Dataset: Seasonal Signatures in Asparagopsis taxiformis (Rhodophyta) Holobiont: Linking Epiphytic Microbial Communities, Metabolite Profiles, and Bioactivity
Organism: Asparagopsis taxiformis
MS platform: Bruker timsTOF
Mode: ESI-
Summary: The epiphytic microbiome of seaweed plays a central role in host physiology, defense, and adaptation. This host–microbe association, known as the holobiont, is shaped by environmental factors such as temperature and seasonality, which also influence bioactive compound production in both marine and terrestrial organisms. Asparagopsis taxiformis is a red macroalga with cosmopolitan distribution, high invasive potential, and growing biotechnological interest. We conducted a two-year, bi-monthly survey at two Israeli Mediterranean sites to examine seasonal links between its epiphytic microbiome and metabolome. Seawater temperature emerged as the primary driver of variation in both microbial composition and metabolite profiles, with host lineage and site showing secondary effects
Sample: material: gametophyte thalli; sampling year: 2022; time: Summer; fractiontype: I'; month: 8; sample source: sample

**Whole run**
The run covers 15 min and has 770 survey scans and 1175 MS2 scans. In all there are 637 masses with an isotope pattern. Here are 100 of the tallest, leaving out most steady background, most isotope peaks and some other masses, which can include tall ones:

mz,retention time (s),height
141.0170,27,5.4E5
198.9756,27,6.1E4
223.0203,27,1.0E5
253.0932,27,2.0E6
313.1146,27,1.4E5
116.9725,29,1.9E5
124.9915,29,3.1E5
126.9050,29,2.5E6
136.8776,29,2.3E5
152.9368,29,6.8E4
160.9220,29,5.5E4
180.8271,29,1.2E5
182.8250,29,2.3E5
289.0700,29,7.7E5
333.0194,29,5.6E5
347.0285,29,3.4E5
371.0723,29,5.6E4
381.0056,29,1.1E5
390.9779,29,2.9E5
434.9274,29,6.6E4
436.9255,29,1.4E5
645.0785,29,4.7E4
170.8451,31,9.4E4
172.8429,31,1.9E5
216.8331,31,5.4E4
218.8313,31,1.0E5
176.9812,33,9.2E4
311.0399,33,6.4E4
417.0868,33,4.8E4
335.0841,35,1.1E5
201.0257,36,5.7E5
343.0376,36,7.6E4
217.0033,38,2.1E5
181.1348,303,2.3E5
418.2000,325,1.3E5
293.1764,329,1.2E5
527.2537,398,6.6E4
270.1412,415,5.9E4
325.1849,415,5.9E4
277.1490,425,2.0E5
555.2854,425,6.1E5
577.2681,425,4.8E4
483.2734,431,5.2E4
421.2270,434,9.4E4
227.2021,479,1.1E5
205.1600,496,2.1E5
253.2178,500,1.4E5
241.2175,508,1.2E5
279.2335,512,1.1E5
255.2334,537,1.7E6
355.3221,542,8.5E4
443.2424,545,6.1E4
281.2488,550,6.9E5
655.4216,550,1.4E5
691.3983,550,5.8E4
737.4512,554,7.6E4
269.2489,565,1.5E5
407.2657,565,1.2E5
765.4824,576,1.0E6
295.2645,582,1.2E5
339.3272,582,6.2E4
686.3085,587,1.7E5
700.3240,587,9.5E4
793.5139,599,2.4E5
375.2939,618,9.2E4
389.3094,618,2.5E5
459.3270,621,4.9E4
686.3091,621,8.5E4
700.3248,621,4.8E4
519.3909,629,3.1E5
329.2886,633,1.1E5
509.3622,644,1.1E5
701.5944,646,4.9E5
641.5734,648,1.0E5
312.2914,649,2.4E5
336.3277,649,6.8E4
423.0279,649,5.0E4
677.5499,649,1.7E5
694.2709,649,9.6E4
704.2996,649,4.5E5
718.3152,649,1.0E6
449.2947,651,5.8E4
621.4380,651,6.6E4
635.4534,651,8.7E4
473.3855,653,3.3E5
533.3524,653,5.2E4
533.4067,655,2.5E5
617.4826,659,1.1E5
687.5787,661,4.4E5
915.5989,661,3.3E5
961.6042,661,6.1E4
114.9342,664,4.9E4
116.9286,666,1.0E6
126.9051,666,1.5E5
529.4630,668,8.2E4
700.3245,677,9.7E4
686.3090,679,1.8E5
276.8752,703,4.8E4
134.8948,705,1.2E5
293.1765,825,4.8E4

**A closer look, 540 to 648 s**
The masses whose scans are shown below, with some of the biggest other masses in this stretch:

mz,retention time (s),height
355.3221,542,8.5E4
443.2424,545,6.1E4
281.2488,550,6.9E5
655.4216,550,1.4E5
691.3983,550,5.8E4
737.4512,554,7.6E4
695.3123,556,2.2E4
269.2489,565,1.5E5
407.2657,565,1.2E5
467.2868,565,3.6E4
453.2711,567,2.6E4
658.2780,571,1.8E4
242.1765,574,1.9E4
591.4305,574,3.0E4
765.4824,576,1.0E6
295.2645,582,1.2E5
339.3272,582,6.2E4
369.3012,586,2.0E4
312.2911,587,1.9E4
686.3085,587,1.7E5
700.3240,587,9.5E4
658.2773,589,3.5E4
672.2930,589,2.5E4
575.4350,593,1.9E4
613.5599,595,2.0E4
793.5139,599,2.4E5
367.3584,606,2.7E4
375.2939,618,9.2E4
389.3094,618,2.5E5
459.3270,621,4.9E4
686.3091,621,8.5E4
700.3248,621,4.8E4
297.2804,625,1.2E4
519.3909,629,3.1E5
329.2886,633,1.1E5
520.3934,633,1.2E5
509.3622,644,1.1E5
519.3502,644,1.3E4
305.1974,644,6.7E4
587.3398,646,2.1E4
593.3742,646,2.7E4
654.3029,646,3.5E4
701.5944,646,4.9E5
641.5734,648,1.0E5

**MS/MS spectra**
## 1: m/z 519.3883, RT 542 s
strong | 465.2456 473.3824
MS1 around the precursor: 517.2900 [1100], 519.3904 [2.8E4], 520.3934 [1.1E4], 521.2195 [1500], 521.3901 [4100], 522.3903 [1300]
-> The ion is C28H55O8-. This scan alone may not settle the call.

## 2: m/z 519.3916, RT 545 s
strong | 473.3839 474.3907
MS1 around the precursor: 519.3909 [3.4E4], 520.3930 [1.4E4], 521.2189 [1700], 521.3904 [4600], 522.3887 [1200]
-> Tentative composition C28H55O8-.
Assigned peaks:
473.3839 = C27H53O6- loss of CH2O2

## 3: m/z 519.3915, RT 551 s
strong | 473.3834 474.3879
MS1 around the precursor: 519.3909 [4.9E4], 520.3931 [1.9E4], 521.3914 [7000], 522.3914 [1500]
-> Tentative composition C28H55O8-.
Assigned peaks:
473.3834 = C27H53O6- loss of CH2O2

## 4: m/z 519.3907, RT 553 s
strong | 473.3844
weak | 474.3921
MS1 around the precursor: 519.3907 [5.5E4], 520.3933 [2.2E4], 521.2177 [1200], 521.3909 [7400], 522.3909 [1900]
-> The ion is C28H55O8-.
Assigned peaks:
473.3844 = C27H53O6- loss of CH2O2

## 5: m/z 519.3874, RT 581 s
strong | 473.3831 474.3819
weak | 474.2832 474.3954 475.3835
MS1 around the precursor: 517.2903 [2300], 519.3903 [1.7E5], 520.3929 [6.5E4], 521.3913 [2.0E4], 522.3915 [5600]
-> Mass differences fit CH2O2 to 473.3831. Tentative formulas, best first: C32H55O3S-, score 0.14.

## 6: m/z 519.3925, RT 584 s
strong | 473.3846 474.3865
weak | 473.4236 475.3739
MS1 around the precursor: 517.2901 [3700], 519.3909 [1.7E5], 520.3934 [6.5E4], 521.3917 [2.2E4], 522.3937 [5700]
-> The ion is C28H55O8-. This scan alone may not settle the call.
Assigned peaks:
473.3846 = C27H53O6- loss of CH2O2

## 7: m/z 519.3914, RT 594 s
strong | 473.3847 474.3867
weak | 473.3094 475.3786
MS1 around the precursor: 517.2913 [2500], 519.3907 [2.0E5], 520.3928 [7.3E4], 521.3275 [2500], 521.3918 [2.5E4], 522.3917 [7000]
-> The ion is C28H55O8-. This scan alone may not settle the call.
Assigned peaks:
473.3847 = C27H53O6- loss of CH2O2

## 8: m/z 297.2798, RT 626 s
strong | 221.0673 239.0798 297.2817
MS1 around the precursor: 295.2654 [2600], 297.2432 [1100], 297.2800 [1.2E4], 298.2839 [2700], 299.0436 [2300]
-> Likely formula C19H38O2 ([M-H]-, ion C19H37O2-). Much of the strong signal is not assigned to this ion.

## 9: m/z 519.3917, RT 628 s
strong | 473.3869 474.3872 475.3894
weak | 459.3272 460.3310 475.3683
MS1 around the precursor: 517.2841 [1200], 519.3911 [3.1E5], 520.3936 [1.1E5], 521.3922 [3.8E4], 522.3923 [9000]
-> The ion is C28H55O8-. This scan alone may not settle the call.
Assigned peaks:
473.3869 = C27H53O6- loss of CH2O2

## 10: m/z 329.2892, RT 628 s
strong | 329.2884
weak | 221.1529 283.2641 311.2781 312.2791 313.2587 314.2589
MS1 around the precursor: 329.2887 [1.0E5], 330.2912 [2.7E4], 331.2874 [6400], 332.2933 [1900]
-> Tentative composition C20H41OS-. This scan alone may not settle the call.

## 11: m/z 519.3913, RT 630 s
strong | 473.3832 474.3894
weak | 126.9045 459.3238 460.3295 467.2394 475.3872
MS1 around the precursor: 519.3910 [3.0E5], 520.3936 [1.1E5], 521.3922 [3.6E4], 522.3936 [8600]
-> The ion is C28H55O8-. This scan alone may not settle the call.
Assigned peaks:
473.3832 = C27H53O6- loss of CH2O2

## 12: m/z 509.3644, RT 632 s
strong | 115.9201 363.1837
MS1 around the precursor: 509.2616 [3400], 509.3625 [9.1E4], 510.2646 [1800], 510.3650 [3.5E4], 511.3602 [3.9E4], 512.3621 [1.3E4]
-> Tentative composition C33H49O4-. This scan alone may not settle the call. Much of the strong signal is not assigned to this ion.

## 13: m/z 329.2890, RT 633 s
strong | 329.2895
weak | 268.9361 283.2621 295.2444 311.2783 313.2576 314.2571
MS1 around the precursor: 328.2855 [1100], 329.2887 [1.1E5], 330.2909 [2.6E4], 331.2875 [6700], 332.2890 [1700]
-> Tentative composition C19H38NO3-. What was isolated is the M+1 isotope of that ion.

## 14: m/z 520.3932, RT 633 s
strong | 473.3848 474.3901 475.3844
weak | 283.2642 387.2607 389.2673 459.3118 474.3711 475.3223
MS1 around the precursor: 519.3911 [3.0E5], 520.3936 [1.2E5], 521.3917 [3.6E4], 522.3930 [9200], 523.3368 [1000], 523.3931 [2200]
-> The ion is C28H55O8-. What was isolated is the M+1 isotope of that ion.

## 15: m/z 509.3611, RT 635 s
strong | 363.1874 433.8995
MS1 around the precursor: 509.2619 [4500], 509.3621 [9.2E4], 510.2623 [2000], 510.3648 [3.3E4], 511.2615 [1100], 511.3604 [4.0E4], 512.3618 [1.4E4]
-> Tentative composition C27H54ClO6-. This ion alone may not settle the call. Much of the strong signal is not assigned to this ion.

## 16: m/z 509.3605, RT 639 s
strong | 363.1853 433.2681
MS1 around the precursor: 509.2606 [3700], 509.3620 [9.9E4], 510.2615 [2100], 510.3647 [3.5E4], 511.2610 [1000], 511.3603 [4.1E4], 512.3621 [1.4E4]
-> Tentative composition C27H54ClO6-. This ion alone may not settle the call. Much of the strong signal is not assigned to this ion.

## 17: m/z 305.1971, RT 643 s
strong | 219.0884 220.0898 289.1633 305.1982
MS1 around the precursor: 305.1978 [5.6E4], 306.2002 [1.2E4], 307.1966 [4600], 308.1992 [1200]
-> Tentative composition C15H29O6-. This scan alone may not settle the call.
Assigned peaks:
219.0884 = C9H15O6- loss of C6H14
305.1982 = C15H29O6- (precursor)

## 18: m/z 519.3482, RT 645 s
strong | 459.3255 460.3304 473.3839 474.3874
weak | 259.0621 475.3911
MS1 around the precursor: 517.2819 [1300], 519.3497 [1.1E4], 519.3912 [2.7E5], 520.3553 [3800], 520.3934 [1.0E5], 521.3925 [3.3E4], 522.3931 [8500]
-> Tentative composition C34H47O4-. Much of the strong signal is not assigned to this ion. The spectrum may be mixed.

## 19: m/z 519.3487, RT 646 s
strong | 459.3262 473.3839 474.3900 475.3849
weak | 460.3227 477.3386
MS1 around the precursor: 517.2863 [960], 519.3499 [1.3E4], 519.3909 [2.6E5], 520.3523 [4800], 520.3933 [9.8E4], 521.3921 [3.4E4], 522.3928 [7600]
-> Tentative composition C34H47O4-. Much of the strong signal is not assigned to this ion. The spectrum may be mixed.

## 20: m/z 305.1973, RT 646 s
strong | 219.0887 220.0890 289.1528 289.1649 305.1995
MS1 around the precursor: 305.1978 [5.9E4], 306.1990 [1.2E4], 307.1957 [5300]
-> Tentative composition C15H29O6-. This scan alone may not settle the call.

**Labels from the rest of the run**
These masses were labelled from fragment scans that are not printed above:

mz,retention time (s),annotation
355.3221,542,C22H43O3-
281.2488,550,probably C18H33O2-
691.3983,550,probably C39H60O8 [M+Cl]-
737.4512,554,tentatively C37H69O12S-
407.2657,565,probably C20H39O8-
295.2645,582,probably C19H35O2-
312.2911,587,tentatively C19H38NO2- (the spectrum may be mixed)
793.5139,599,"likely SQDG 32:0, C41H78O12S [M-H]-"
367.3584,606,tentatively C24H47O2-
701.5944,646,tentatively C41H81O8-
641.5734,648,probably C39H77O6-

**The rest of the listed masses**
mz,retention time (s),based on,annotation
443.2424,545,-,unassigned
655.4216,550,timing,probably [M-H]- of the molecule that gives 691.3983 (C39H60O8)
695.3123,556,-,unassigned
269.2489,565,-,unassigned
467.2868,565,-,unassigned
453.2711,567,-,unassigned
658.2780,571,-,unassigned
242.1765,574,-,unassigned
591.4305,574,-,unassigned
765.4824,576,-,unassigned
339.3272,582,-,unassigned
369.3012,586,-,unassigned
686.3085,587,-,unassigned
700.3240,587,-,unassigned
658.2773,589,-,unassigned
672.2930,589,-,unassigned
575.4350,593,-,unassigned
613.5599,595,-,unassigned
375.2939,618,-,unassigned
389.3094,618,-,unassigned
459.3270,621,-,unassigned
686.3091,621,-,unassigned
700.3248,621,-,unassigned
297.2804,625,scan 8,probably C19H38O2 [M-H]- (the spectrum may be mixed)
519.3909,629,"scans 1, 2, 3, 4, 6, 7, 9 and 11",probably C28H55O8-
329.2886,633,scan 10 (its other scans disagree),tentatively C20H41OS-
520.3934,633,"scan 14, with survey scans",probably an isotope peak of 519.3909
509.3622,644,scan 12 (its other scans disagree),tentatively C33H49O4- (the spectrum may be mixed)
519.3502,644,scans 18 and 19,tentatively C34H47O4- (the spectrum may be mixed)
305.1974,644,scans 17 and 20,tentatively C15H29O6-
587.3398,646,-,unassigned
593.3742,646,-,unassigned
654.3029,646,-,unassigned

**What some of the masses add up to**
- At 550 s, 2 masses probably come from one molecule, C39H60O8: 691.3983 [M+Cl]- and 655.4216 [M-H]-.